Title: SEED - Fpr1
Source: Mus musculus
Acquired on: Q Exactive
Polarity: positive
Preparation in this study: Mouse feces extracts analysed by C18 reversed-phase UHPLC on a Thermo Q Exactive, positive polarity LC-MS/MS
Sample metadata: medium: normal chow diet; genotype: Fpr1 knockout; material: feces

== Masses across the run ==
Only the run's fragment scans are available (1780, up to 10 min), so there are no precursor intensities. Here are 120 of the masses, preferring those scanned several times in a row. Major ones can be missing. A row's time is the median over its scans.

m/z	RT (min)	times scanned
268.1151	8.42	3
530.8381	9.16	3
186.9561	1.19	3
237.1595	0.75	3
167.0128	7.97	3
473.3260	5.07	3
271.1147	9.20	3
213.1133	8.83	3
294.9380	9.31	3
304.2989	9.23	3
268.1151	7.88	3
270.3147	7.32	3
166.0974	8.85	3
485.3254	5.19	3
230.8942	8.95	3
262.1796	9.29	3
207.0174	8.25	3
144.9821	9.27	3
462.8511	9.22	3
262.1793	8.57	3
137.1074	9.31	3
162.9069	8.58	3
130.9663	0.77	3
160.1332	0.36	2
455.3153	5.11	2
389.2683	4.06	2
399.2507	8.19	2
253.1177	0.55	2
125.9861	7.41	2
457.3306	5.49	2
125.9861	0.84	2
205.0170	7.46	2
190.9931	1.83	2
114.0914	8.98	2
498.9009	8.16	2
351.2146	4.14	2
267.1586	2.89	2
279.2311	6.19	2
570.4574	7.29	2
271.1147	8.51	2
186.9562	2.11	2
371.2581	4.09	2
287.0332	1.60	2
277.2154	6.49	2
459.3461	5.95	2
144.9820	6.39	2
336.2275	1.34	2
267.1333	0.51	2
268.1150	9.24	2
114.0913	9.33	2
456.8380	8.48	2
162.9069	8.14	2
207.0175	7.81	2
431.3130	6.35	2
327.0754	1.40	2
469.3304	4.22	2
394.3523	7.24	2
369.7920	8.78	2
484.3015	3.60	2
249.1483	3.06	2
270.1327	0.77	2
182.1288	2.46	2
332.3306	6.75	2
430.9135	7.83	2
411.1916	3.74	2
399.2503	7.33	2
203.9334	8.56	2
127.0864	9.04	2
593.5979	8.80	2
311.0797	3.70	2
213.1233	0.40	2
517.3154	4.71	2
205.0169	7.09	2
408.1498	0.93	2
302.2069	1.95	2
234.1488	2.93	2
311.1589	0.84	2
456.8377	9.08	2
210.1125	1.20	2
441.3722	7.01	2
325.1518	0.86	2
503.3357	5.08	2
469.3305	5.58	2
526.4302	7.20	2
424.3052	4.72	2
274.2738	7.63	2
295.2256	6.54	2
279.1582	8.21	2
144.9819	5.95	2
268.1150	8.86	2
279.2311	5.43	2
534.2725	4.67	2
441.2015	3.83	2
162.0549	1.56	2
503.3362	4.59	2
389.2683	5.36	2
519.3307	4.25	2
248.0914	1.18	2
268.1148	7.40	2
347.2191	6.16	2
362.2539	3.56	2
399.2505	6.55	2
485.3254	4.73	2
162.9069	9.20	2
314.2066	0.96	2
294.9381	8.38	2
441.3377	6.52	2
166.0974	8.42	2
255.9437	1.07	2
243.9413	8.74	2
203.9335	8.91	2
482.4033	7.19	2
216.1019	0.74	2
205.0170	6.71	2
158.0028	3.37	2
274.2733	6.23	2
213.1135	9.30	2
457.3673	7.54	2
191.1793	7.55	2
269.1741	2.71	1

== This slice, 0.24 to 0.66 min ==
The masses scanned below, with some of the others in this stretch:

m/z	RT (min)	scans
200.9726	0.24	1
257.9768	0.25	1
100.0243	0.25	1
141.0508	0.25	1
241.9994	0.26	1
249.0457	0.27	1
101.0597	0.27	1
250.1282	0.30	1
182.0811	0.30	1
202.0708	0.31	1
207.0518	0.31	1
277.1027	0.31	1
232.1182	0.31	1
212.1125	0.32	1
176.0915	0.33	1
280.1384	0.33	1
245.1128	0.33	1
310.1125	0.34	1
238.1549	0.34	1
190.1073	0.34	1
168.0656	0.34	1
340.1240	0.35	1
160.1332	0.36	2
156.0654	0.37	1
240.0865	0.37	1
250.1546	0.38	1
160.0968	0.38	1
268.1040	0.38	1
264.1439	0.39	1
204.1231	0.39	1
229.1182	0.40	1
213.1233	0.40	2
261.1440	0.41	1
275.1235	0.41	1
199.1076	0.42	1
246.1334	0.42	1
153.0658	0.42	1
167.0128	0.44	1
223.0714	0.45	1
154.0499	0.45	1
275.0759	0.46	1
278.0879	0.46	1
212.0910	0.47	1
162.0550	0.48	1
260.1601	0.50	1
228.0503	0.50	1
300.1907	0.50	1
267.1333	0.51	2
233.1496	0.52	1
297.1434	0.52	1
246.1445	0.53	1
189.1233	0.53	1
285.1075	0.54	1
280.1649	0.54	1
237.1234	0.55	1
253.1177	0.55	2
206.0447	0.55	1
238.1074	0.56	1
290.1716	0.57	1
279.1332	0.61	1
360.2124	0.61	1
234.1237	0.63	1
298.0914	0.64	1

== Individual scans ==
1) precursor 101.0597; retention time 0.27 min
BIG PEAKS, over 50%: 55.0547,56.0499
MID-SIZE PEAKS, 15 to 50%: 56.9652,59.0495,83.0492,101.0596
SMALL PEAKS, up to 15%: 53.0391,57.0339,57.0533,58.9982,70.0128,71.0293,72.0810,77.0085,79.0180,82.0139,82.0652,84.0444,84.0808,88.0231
C5H9O2+; most likely C5H8O2 as [M+H]+. No structure assigned. Estimated probability 0.98.
Chance of each structure for C5H8O2 [M+H]+: 5-valerolactone, O=C1CCCCO1 0.25; 4-pentenoic acid, C=CCCC(=O)O 0.05; Gamma-Valerolactone, CC1CCC(=O)O1 0.05; Glutaraldehyde, O=CCCCC=O 0.03; not listed 0.62
Peak formulas, by exact mass: 55.0547 = C4H7+ (CH2O2 lost); 59.0495 = C3H7O+ (C2H2O lost); 83.0492 = C5H7O+ (H2O lost); 101.0596 = C5H9O2+ (precursor)

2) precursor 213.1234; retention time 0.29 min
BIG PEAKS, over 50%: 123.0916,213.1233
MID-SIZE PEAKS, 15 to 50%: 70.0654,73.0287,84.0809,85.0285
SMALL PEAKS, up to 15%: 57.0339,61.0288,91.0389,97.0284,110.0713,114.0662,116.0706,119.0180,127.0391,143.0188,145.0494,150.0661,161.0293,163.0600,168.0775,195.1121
The ion is best explained as C10H17N2O3+.
Peak formulas, by exact mass: 57.0339 = C3H5O+; 61.0288 = C2H5O2+; 70.0654 = C4H8N+; 73.0287 = C3H5O2+; 84.0809 = C5H10N+; 85.0285 = C4H5O2+; 91.0389 = C3H7O3+; 97.0284 = C5H5O2+; 116.0706 = C5H10NO2+ (C5H7NO lost); 123.0916 = C7H11N2+ (C3H6O3 lost); 127.0391 = C6H7O3+ (C4H10N2 lost); 168.0775 = C9H12O3+•; 195.1121 = C10H15N2O2+ (H2O lost); 213.1233 = C10H17N2O3+ (precursor)

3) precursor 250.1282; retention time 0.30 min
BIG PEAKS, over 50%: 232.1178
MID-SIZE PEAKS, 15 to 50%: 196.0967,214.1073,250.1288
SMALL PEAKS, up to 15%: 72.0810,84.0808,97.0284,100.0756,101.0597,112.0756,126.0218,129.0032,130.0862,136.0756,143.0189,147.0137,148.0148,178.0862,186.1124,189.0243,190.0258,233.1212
C10H20NO6+; most likely C10H19NO6 as [M+H]+. No structure assigned. Estimated probability 0.89.
Chance of each structure for C10H19NO6 [M+H]+: CC(C)C(NCC1(O)OCC(O)C1O)C(=O)O (in silico) 0.12; CC(C)C(NCC(=O)C(O)C(O)CO)C(=O)O 0.08; not listed 0.80
Peak formulas, by exact mass: 72.0810 = C4H10N+; 84.0808 = C5H10N+; 97.0284 = C5H5O2+; 100.0756 = C5H10NO+; 101.0597 = C5H9O2+; 112.0756 = C6H10NO+; 130.0862 = C6H12NO2+; 136.0756 = C8H10NO+; 178.0862 = C10H12NO2+; 186.1124 = C9H16NO3+ (CH2O2 + H2O lost); 196.0967 = C10H14NO3+ (3 H2O lost); 214.1073 = C10H16NO4+ (2 H2O lost); 232.1178 = C10H18NO5+ (H2O lost); 250.1288 = C10H20NO6+ (precursor)

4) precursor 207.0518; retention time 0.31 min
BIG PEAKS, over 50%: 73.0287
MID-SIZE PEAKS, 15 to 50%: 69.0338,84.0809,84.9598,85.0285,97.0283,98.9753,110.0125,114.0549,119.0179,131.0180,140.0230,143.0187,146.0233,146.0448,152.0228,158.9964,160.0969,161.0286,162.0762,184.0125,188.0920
By mass alone: 114.0549 C5H8NO2+, 85.0285 C4H5O2+, 84.0809 C5H10N+, 73.0287 C3H5O2+, 69.0338 C4H5O+.

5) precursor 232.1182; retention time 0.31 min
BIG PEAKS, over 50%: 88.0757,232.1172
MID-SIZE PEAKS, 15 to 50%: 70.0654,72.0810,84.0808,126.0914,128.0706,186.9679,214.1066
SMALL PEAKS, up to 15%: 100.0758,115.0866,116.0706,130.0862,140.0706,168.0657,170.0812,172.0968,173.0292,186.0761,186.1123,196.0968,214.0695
Appears at about the same time as scan 3, and the two masses fit one molecule, C10H19NO6, as [M+H]+ there and [M+H-H2O]+ here. That would make the ion C10H18NO5+.
Peak formulas, by exact mass: 70.0654 = C4H8N+; 72.0810 = C4H10N+; 84.0808 = C5H10N+; 88.0757 = C4H10NO+; 100.0758 = C5H10NO+; 116.0706 = C5H10NO2+; 126.0914 = C7H12NO+; 128.0706 = C6H10NO2+; 130.0862 = C6H12NO2+; 140.0706 = C7H10NO2+ (C3H8O3 lost); 168.0657 = C8H10NO3+; 170.0812 = C8H12NO3+ (C2H6O2 lost); 172.0968 = C8H14NO3+ (C2H4O2 lost); 186.0761 = C8H12NO4+ (C2H6O lost); 186.1123 = C9H16NO3+ (CH2O2 lost); 196.0968 = C10H14NO3+ (2 H2O lost); 214.1066 = C10H16NO4+ (H2O lost); 232.1172 = C10H18NO5+ (precursor)

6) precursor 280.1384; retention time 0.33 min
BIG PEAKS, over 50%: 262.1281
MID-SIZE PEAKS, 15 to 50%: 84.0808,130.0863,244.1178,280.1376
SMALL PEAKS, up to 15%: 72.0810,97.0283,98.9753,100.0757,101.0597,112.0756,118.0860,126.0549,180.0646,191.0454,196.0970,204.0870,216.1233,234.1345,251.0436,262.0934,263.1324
C11H22NO7+; most likely C11H21NO7 as [M+H]+. No structure assigned. Estimated probability 0.96. Likely class: Carboxylic acids and derivatives.
Chance of each structure for C11H21NO7 [M+H]+: CC(C)C(NCC(=O)C(O)C(O)C(O)CO)C(=O)O 0.14; N-(1-Deoxy-1-fructosyl)valine, CC(C)C(NCC1(O)OC(CO)C(O)C1O)C(=O)O 0.11; N-(1-deoxy-fructopyranos-1-yl)-valine betaine, CC(C)C(NCC1(O)OCC(O)C(O)C1O)C(=O)O 0.09; not listed 0.66
Peak formulas, by exact mass: 72.0810 = C4H10N+; 84.0808 = C5H10N+; 97.0283 = C5H5O2+; 100.0757 = C5H10NO+; 101.0597 = C5H9O2+; 112.0756 = C6H10NO+; 118.0860 = C5H12NO2+; 126.0549 = C6H8NO2+; 130.0863 = C6H12NO2+; 180.0646 = C9H10NO3+; 196.0970 = C10H14NO3+; 204.0870 = C8H14NO5+ (C3H8O2 lost); 216.1233 = C10H18NO4+ (CH2O2 + H2O lost); 234.1345 = C10H20NO5+ (CH2O2 lost); 244.1178 = C11H18NO5+ (2 H2O lost); 262.1281 = C11H20NO6+ (H2O lost); 280.1376 = C11H22NO7+ (precursor)

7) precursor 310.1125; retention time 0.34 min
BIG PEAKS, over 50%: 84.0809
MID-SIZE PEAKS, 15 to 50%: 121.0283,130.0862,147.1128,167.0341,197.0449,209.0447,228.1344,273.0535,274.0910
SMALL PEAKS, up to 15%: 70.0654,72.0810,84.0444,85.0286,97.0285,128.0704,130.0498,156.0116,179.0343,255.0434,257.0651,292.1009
C11H20NO9+; most likely C11H19NO9 as [M+H]+. No structure assigned. Estimated probability 0.85.
Chance of each structure for C11H19NO9 [M+H]+: N-acetylneuraminate, CC(=O)NC1C(O)CC(O)(C(=O)O)OC1C(O)C(O)CO 0.28; Aceneuramic acid, CC(=O)NC(C(O)CC(=O)C(=O)O)C(O)C(O)C(O)CO 0.09; CC(=O)NC1C(O)CC2(OC1C(O)C(O)CO)OC2(O)O 0.04; CC(=O)NC(C(O)C(O)CO)C1OC(O)(C(=O)O)CC1O 0.04; not listed 0.55
Peak formulas, by exact mass: 70.0654 = C4H8N+; 72.0810 = C4H10N+; 84.0444 = C4H6NO+; 84.0809 = C5H10N+; 85.0286 = C4H5O2+; 97.0285 = C5H5O2+; 121.0283 = C7H5O2+; 128.0704 = C6H10NO2+; 130.0498 = C5H8NO3+; 130.0862 = C6H12NO2+; 167.0341 = C8H7O4+; 179.0343 = C9H7O4+; 197.0449 = C9H9O5+; 209.0447 = C10H9O5+; 257.0651 = C11H13O7+ (2 H2O + NH3 lost); 274.0910 = C11H16NO7+ (2 H2O lost)

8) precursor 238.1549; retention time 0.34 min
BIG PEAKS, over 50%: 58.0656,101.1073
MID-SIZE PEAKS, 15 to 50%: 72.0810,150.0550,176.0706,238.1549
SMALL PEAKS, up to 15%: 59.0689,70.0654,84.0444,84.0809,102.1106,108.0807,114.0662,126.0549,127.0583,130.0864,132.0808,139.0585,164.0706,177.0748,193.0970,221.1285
Ion formula C12H20N3O2+; adduct and structure open. Estimated probability 0.99. Likely class: Benzene and substituted derivatives.
Peak formulas, by exact mass: 58.0656 = C3H8N+; 72.0810 = C4H10N+; 84.0809 = C5H10N+; 101.1073 = C5H13N2+; 132.0808 = C9H10N+; 150.0550 = C8H8NO2+ (C4H12N2 lost); 221.1285 = C12H17N2O2+ (NH3 lost); 238.1549 = C12H20N3O2+ (precursor)

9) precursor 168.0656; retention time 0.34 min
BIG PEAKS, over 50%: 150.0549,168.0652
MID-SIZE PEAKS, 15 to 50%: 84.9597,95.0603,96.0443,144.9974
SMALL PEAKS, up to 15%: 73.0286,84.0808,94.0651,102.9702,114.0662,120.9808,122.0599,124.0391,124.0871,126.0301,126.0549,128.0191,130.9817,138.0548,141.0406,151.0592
Ion formula C8H10NO3+; adduct and structure open. Estimated probability 0.97.
Peak formulas, by exact mass: 73.0286 = C3H5O2+ (C5H5NO lost); 84.0808 = C5H10N+ (C3O3 lost); 96.0443 = C5H6NO+ (C3H4O2 lost); 122.0599 = C7H8NO+ (CH2O2 lost); 124.0391 = C6H6NO2+ (C2H4O lost); 126.0549 = C6H8NO2+ (C2H2O lost); 138.0548 = C7H8NO2+ (CH2O lost); 150.0549 = C8H8NO2+ (H2O lost); 168.0652 = C8H10NO3+ (precursor)

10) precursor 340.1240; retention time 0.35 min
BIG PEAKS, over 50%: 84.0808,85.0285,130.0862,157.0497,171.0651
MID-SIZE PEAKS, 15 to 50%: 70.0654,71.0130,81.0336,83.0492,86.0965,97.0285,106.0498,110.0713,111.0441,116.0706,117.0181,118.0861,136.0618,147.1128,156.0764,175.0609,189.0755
Ion formula probably C12H22NO10+. A better scan would help confirm this. Estimated probability 0.76.
Peak formulas, by exact mass: 71.0130 = C3H3O2+; 81.0336 = C5H5O+; 83.0492 = C5H7O+; 85.0285 = C4H5O2+; 97.0285 = C5H5O2+; 111.0441 = C6H7O2+; 117.0181 = C4H5O4+; 157.0497 = C7H9O4+; 171.0651 = C8H11O4+; 175.0609 = C7H11O5+; 189.0755 = C8H13O5+

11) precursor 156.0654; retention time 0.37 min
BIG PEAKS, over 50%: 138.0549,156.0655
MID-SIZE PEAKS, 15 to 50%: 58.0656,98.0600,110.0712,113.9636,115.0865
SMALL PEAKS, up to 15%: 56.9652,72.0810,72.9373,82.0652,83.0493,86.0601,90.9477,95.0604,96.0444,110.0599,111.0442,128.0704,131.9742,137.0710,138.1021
Ion formula C7H10NO3+; adduct and structure open. Estimated probability 0.96.
Peak formulas, by exact mass: 58.0656 = C3H8N+ (C4H2O3 lost); 72.0810 = C4H10N+ (C3O3 lost); 82.0652 = C5H8N+ (C2H2O3 lost); 83.0493 = C5H7O+ (C2H3NO2 lost); 86.0601 = C4H8NO+ (C3H2O2 lost); 96.0444 = C5H6NO+ (C2H4O2 lost); 98.0600 = C5H8NO+ (C2H2O2 lost); 110.0599 = C6H8NO+ (CH2O2 lost); 111.0442 = C6H7O2+ (CH3NO lost); 128.0704 = C6H10NO2+ (CO lost); 138.0549 = C7H8NO2+ (H2O lost); 156.0655 = C7H10NO3+ (precursor)

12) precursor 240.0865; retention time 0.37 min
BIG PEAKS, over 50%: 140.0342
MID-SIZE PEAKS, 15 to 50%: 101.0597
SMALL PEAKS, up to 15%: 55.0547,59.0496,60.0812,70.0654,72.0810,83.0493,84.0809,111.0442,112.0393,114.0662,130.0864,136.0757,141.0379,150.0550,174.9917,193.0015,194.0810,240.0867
C11H14NO5+; most likely C11H13NO5 as [M+H]+. No structure assigned. Estimated probability 0.94.
Peak formulas, by exact mass: 55.0547 = C4H7+; 83.0493 = C5H7O+; 101.0597 = C5H9O2+; 112.0393 = C5H6NO2+; 140.0342 = C6H6NO3+; 240.0867 = C11H14NO5+ (precursor)

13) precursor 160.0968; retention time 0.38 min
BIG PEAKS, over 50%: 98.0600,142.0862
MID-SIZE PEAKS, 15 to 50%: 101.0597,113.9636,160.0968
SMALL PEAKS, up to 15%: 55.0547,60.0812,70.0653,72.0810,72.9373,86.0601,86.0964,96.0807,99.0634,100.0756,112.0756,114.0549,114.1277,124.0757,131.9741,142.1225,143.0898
C7H14NO3+; most likely C7H13NO3 as [M+H]+. No structure assigned. Estimated probability 0.94.
Chance of each structure for C7H13NO3 [M+H]+: 1-(2,3-dihydroxypropyl)pyrrolidin-2-one, O=C1CCCN1CC(O)CO (in silico) 0.12; not listed 0.88
Peak formulas, by exact mass: 60.0812 = C3H10N+; 70.0653 = C4H8N+ (C3H6O3 lost); 86.0601 = C4H8NO+ (C3H6O2 lost); 86.0964 = C5H12N+ (C2H2O3 lost); 98.0600 = C5H8NO+ (C2H6O2 lost); 101.0597 = C5H9O2+ (C2H5NO lost); 124.0757 = C7H10NO+ (2 H2O lost); 142.0862 = C7H12NO2+ (H2O lost); 160.0968 = C7H14NO3+ (precursor)

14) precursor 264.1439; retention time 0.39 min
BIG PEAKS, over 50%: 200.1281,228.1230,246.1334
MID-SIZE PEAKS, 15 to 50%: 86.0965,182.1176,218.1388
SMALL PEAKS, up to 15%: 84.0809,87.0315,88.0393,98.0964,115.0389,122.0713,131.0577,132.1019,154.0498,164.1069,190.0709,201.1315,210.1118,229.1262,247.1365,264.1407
Level 3: related to the [M+H]+ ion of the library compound, CC(C)CC(NC(C=O)C(O)C(O)C(O)CO)C(=O)O, with -CH2O (-30.0106 Da). (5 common, 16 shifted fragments) So [M+H]+ of C11H21NO6. The formula is firmer than the structure.
Peak formulas, by exact mass: 86.0965 = C5H12N+; 88.0393 = C3H6NO2+; 98.0964 = C6H12N+; 132.1019 = C6H14NO2+; 164.1069 = C10H14NO+; 182.1176 = C10H16NO2+; 190.0709 = C7H12NO5+ (C4H10O lost); 200.1281 = C10H18NO3+ (CH2O2 + H2O lost); 210.1118 = C11H16NO3+ (3 H2O lost); 218.1388 = C10H20NO4+ (CH2O2 lost); 228.1230 = C11H18NO4+ (2 H2O lost); 246.1334 = C11H20NO5+ (H2O lost)

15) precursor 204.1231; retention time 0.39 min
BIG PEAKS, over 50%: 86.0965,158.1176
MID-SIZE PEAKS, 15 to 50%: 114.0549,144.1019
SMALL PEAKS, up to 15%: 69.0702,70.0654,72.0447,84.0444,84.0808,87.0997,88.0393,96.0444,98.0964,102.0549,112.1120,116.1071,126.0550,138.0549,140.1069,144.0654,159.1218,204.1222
Ion formula C9H18NO4+; adduct and structure open. Estimated probability 1.00.
Peak formulas, by exact mass: 72.0447 = C3H6NO+; 86.0965 = C5H12N+; 88.0393 = C3H6NO2+; 98.0964 = C6H12N+; 112.1120 = C7H14N+ (C2H4O4 lost); 114.0549 = C5H8NO2+ (C4H10O2 lost); 126.0550 = C6H8NO2+; 140.1069 = C8H14NO+ (CH2O2 + H2O lost); 144.0654 = C6H10NO3+ (C3H8O lost); 144.1019 = C7H14NO2+ (C2H4O2 lost); 158.1176 = C8H16NO2+ (CH2O2 lost); 204.1222 = C9H18NO4+ (precursor)

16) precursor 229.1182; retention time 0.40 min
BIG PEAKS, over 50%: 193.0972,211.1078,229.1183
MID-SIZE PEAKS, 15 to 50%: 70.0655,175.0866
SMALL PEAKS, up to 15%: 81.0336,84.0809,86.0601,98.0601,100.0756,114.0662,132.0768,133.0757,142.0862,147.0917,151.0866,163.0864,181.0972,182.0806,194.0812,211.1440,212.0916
Ion formula C10H17N2O4+; adduct and structure open. Estimated probability 0.97.
Peak formulas, by exact mass: 70.0655 = C4H8N+; 81.0336 = C5H5O+; 84.0809 = C5H10N+; 86.0601 = C4H8NO+; 98.0601 = C5H8NO+; 100.0756 = C5H10NO+; 133.0757 = C8H9N2+; 142.0862 = C7H12NO2+ (C3H5NO2 lost); 147.0917 = C9H11N2+; 151.0866 = C8H11N2O+ (C2H6O3 lost); 163.0864 = C9H11N2O+; 175.0866 = C10H11N2O+ (3 H2O lost); 181.0972 = C9H13N2O2+ (CH4O2 lost); 182.0806 = C9H12NO3+ (CH5NO lost); 193.0972 = C10H13N2O2+ (2 H2O lost); 194.0812 = C10H12NO3+ (H2O + NH3 lost); 211.1078 = C10H15N2O3+ (H2O lost); 212.0916 = C10H14NO4+ (NH3 lost); 229.1183 = C10H17N2O4+ (precursor)

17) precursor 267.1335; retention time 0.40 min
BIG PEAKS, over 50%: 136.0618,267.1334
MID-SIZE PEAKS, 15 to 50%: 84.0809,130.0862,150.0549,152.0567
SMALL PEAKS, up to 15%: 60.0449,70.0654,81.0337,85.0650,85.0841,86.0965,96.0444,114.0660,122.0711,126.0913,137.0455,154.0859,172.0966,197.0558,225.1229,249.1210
Ion formula C13H19N2O4+; adduct and structure open. A better scan would help confirm this. Estimated probability 0.91.
Chance of each structure for C13H18N2O4 [M+H]+: CC(=O)NC(CCCCn1ccc(=O)cc1)C(=O)O (in silico) 0.10; CC(=O)NC(CCCC[n+]1cccc(O)c1)C(=O)[O-] (in silico) 0.03; not listed 0.87
Peak formulas, by exact mass: 60.0449 = C2H6NO+; 70.0654 = C4H8N+; 84.0809 = C5H10N+; 85.0650 = C5H9O+; 86.0965 = C5H12N+; 96.0444 = C5H6NO+; 126.0913 = C7H12NO+; 130.0862 = C6H12NO2+; 150.0549 = C8H8NO2+; 172.0966 = C8H14NO3+ (C5H5NO lost); 197.0558 = C8H9N2O4+ (C5H10 lost); 267.1334 = C13H19N2O4+ (precursor)

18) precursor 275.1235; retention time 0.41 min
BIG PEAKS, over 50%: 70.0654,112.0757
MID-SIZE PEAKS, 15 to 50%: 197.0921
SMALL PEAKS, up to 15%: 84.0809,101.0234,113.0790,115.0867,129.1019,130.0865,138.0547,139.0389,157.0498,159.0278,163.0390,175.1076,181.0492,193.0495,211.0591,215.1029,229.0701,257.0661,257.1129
C11H19N2O6+; most likely C11H18N2O6 as [M+H]+. No structure assigned. Estimated probability 0.99.
Chance of each structure for C11H18N2O6 [M+H]+: CC(=O)NCCCC(NC(=O)CCC(=O)O)C(=O)O (in silico) 0.11; CC(=O)NC(CCCNC(=O)CCC(=O)O)C(=O)O (in silico) 0.06; not listed 0.83
Peak formulas, by exact mass: 70.0654 = C4H8N+; 84.0809 = C5H10N+; 112.0757 = C6H10NO+; 115.0867 = C5H11N2O+; 159.0278 = C6H7O5+; 163.0390 = C9H7O3+; 175.1076 = C7H15N2O3+; 197.0921 = C9H13N2O3+ (C2H6O3 lost); 211.0591 = C10H11O5+; 215.1029 = C9H15N2O4+ (C2H4O2 lost); 229.0701 = C10H13O6+ (CH6N2 lost); 257.1129 = C11H17N2O5+ (H2O lost)

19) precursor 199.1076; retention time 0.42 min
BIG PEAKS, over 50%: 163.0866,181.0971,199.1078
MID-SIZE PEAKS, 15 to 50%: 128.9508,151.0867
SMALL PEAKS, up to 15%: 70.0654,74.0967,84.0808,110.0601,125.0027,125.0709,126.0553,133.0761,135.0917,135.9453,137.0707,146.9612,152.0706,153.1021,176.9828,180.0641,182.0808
C9H15N2O3+; most likely C9H14N2O3 as [M+H]+. No structure assigned. Estimated probability 0.72.
Chance of each structure for C9H14N2O3 [M+H]+: 2-Methyl-3-(2',3',4'-trihydroxybutyl)pyrazine, Cc1nccnc1CC(O)C(O)CO 0.29; OCCc1cnc(CCO)c(CO)n1 (in silico) 0.04; not listed 0.67
Peak formulas, by exact mass: 70.0654 = C4H8N+; 74.0967 = C4H12N+; 84.0808 = C5H10N+; 110.0601 = C6H8NO+ (C3H7NO2 lost); 125.0709 = C6H9N2O+ (C3H6O2 lost); 126.0553 = C6H8NO2+ (C3H7NO lost); 133.0761 = C8H9N2+; 135.0917 = C8H11N2+ (CH2O2 + H2O lost); 137.0707 = C7H9N2O+ (C2H6O2 lost); 151.0867 = C8H11N2O+ (CH4O2 lost); 152.0706 = C8H10NO2+ (CH5NO lost); 153.1021 = C8H13N2O+ (CH2O2 lost); 163.0866 = C9H11N2O+ (2 H2O lost); 181.0971 = C9H13N2O2+ (H2O lost); 182.0808 = C9H12NO3+ (NH3 lost); 199.1078 = C9H15N2O3+ (precursor)

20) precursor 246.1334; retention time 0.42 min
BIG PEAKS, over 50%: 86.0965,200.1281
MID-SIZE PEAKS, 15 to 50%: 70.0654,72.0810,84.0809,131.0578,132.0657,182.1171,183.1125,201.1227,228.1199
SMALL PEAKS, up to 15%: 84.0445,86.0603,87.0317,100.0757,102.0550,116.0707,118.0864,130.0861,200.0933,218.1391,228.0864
Comes out with scan 14, and together they fit one molecule, C11H21NO6, as [M+H]+ there and [M+H-H2O]+ here. That would make the ion C11H20NO5+.
Peak formulas, by exact mass: 70.0654 = C4H8N+; 72.0810 = C4H10N+; 84.0445 = C4H6NO+; 84.0809 = C5H10N+; 86.0603 = C4H8NO+; 86.0965 = C5H12N+; 100.0757 = C5H10NO+; 102.0550 = C4H8NO2+; 116.0707 = C5H10NO2+; 118.0864 = C5H12NO2+; 130.0861 = C6H12NO2+; 132.0657 = C5H10NO3+; 182.1171 = C10H16NO2+ (CH2O2 + H2O lost); 200.1281 = C10H18NO3+ (CH2O2 lost); 218.1391 = C10H20NO4+ (CO lost)

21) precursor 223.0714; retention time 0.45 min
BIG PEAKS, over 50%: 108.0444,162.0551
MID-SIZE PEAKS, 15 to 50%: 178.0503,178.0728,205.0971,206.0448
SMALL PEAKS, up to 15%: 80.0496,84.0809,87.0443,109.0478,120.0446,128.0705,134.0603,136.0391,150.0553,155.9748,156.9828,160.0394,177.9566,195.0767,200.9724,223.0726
C10H11N2O4+; most likely C10H10N2O4 as [M+H]+. No structure assigned. Estimated probability 0.70.
Peak formulas, by exact mass: 80.0496 = C5H6N+; 108.0444 = C6H6NO+; 134.0603 = C8H8NO+ (C2H3NO3 lost); 136.0391 = C7H6NO2+ (C3H5NO2 lost); 160.0394 = C9H6NO2+ (CH5NO2 lost); 162.0551 = C9H8NO2+ (CH3NO2 lost); 178.0503 = C9H8NO3+ (CH3NO lost); 178.0728 = C9H10N2O2+•; 195.0767 = C9H11N2O3+ (CO lost); 206.0448 = C10H8NO4+ (NH3 lost); 223.0726 = C10H11N2O4+ (precursor)

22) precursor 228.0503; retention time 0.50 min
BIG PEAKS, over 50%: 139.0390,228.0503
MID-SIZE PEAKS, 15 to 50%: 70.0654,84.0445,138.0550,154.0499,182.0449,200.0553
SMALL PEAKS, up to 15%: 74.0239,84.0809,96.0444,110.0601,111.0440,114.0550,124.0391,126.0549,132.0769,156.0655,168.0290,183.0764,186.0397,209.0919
Ion formula C9H10NO6+; adduct and structure open. Estimated probability 0.99.
Peak formulas, by exact mass: 74.0239 = C2H4NO2+; 84.0445 = C4H6NO+; 96.0444 = C5H6NO+; 110.0601 = C6H8NO+; 111.0440 = C6H7O2+; 114.0550 = C5H8NO2+; 124.0391 = C6H6NO2+; 126.0549 = C6H8NO2+; 138.0550 = C7H8NO2+ (C2H2O4 lost); 139.0390 = C7H7O3+ (C2H3NO3 lost); 154.0499 = C7H8NO3+ (C2H2O3 lost); 156.0655 = C7H10NO3+ (C2O3 lost); 168.0290 = C7H6NO4+ (C2H4O2 lost); 182.0449 = C8H8NO4+ (CH2O2 lost); 186.0397 = C7H8NO5+ (C2H2O lost); 200.0553 = C8H10NO5+ (CO lost); 228.0503 = C9H10NO6+ (precursor)

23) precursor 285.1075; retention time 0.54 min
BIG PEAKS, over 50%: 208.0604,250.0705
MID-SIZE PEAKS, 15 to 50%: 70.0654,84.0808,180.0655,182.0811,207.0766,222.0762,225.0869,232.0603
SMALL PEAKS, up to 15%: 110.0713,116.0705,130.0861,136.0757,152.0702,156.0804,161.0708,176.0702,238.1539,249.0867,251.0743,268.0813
Ion formula C12H17N2O6+; adduct and structure open. Estimated probability 0.99.
Peak formulas, by exact mass: 70.0654 = C4H8N+; 84.0808 = C5H10N+; 116.0705 = C5H10NO2+; 130.0861 = C6H12NO2+; 136.0757 = C8H10NO+; 152.0702 = C8H10NO2+; 156.0804 = C11H10N+; 161.0708 = C9H9N2O+; 176.0702 = C10H10NO2+; 180.0655 = C9H10NO3+; 182.0811 = C9H12NO3+; 207.0766 = C10H11N2O3+ (C2H6O3 lost); 208.0604 = C10H10NO4+ (C2H7NO2 lost); 222.0762 = C11H12NO4+ (CH5NO2 lost); 225.0869 = C10H13N2O4+ (C2H4O2 lost); 232.0603 = C12H10NO4+ (2 H2O + NH3 lost); 249.0867 = C12H13N2O4+ (2 H2O lost); 250.0705 = C12H12NO5+ (H2O + NH3 lost); 268.0813 = C12H14NO6+ (NH3 lost)

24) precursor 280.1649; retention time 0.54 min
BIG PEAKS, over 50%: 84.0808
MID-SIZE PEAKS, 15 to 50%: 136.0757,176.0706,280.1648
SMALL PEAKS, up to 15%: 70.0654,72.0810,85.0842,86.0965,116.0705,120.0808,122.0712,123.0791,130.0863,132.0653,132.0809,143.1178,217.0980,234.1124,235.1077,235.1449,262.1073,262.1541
Ion formula C14H22N3O3+; adduct and structure open. Estimated probability 0.95.
Peak formulas, by exact mass: 70.0654 = C4H8N+; 72.0810 = C4H10N+; 84.0808 = C5H10N+; 116.0705 = C5H10NO2+; 120.0808 = C8H10N+; 130.0863 = C6H12NO2+; 132.0809 = C9H10N+; 136.0757 = C8H10NO+; 143.1178 = C7H15N2O+; 176.0706 = C10H10NO2+; 234.1124 = C13H16NO3+ (CH6N2 lost); 235.1077 = C12H15N2O3+ (C2H7N lost); 262.1541 = C14H20N3O2+ (H2O lost); 280.1648 = C14H22N3O3+ (precursor)

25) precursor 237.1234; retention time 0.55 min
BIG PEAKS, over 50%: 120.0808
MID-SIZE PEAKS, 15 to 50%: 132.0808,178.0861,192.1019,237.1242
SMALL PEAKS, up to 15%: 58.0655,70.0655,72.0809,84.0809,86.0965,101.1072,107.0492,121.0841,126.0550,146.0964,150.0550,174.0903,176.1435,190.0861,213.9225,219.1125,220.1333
C12H17N2O3+; most likely C12H16N2O3 as [M+H]+. No structure assigned. Estimated probability 0.82.
Peak formulas, by exact mass: 58.0655 = C3H8N+; 70.0655 = C4H8N+; 72.0809 = C4H10N+; 84.0809 = C5H10N+; 86.0965 = C5H12N+; 107.0492 = C7H7O+; 120.0808 = C8H10N+; 132.0808 = C9H10N+; 174.0903 = C11H12NO+ (CH5NO2 lost); 178.0861 = C10H12NO2+ (C2H5NO lost); 190.0861 = C11H12NO2+ (CH5NO lost); 192.1019 = C11H14NO2+ (CH3NO lost); 219.1125 = C12H15N2O2+ (H2O lost); 237.1242 = C12H17N2O3+ (precursor)

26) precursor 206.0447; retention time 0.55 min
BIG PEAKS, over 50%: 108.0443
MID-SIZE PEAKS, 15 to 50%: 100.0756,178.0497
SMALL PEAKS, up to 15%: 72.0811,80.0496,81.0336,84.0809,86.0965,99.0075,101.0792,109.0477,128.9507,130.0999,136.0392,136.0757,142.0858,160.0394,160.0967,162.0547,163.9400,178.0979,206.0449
Ion formula C10H8NO4+; adduct and structure open. A better scan would help confirm this. Estimated probability 0.97.
Peak formulas, by exact mass: 81.0336 = C5H5O+; 108.0443 = C6H6NO+ (C4H2O3 lost); 160.0394 = C9H6NO2+ (CH2O2 lost); 162.0547 = C9H8NO2+ (CO2 lost); 178.0497 = C9H8NO3+ (CO lost); 206.0449 = C10H8NO4+ (precursor)

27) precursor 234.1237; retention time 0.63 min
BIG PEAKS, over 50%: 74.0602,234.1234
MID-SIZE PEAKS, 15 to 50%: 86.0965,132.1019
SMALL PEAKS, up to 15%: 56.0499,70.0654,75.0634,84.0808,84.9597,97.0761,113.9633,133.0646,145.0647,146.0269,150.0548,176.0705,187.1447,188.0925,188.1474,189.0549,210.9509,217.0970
Ion formula probably C12H16N3O2+. Estimated probability 0.50.
Peak formulas, by exact mass: 56.0499 = C3H6N+; 70.0654 = C4H8N+; 74.0602 = C3H8NO+; 84.0808 = C5H10N+; 86.0965 = C5H12N+; 133.0646 = C9H9O+; 145.0647 = C10H9O+ (C2H7N3O lost); 217.0970 = C12H13N2O2+ (NH3 lost); 234.1234 = C12H16N3O2+ (precursor)

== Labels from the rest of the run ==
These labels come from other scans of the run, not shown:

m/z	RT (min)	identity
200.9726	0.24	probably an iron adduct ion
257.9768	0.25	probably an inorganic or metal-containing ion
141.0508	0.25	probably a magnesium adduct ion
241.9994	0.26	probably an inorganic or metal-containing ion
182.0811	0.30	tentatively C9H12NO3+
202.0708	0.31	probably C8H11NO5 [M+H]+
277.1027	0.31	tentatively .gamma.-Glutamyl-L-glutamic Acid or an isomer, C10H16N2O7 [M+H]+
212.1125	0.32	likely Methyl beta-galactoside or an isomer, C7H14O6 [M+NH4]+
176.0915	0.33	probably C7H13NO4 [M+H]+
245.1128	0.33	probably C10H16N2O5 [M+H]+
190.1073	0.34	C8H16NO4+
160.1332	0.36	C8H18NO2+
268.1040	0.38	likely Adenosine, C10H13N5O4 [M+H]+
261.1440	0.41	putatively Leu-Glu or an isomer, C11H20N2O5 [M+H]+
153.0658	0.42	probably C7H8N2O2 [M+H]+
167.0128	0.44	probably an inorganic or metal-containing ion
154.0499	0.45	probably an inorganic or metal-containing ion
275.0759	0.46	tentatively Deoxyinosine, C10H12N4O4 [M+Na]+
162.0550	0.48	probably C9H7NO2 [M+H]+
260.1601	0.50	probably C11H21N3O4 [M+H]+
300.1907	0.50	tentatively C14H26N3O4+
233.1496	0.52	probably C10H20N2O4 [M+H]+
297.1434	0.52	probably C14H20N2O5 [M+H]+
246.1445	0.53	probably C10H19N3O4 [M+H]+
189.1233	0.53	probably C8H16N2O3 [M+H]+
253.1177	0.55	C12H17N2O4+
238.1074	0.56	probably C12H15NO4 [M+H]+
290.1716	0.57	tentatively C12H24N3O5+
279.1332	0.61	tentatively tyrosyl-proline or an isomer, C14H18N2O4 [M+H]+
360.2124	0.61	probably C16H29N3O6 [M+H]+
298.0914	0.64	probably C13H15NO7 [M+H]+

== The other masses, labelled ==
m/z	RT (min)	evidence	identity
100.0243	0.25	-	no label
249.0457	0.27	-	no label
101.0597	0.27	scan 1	probably C5H8O2 [M+H]+
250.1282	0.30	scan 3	probably C10H19NO6 [M+H]+
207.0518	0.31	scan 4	no label
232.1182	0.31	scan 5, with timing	probably [M+H-H2O]+ of the molecule that gives 250.1282 (C10H19NO6)
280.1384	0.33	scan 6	probably C11H21NO7 [M+H]+
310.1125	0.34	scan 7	probably C11H19NO9 [M+H]+
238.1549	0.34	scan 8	C12H20N3O2+
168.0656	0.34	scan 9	C8H10NO3+
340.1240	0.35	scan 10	tentatively C12H22NO10+
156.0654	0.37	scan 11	C7H10NO3+
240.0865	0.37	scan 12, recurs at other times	probably C11H13NO5 [M+H]+ (perhaps background, or a peak's tail)
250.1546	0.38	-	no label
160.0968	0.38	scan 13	probably C7H13NO3 [M+H]+
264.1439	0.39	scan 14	probably C11H21NO6 [M+H]+
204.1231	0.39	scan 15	C9H18NO4+
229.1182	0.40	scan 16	C10H17N2O4+
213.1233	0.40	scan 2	C10H17N2O3+
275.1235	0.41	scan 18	probably C11H18N2O6 [M+H]+
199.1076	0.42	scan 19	probably C9H14N2O3 [M+H]+
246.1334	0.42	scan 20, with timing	probably [M+H-H2O]+ of the molecule that gives 264.1439 (C11H21NO6)
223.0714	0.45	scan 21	probably C10H10N2O4 [M+H]+
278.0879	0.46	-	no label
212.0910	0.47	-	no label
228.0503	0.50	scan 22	C9H10NO6+
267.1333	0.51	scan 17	probably C13H19N2O4+
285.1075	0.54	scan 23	C12H17N2O6+
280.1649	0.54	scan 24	C14H22N3O3+
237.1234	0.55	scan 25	probably C12H16N2O3 [M+H]+
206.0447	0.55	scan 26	probably C10H8NO4+
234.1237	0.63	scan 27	tentatively C12H16N3O2+

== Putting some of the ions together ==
- At 0.30 min, 2 masses probably come from one molecule, C10H19NO6: 250.1282 [M+H]+ and 232.1182 [M+H-H2O]+.
- At 0.39 min, 2 masses probably come from one molecule, C11H21NO6: 264.1439 [M+H]+ and 246.1334 [M+H-H2O]+.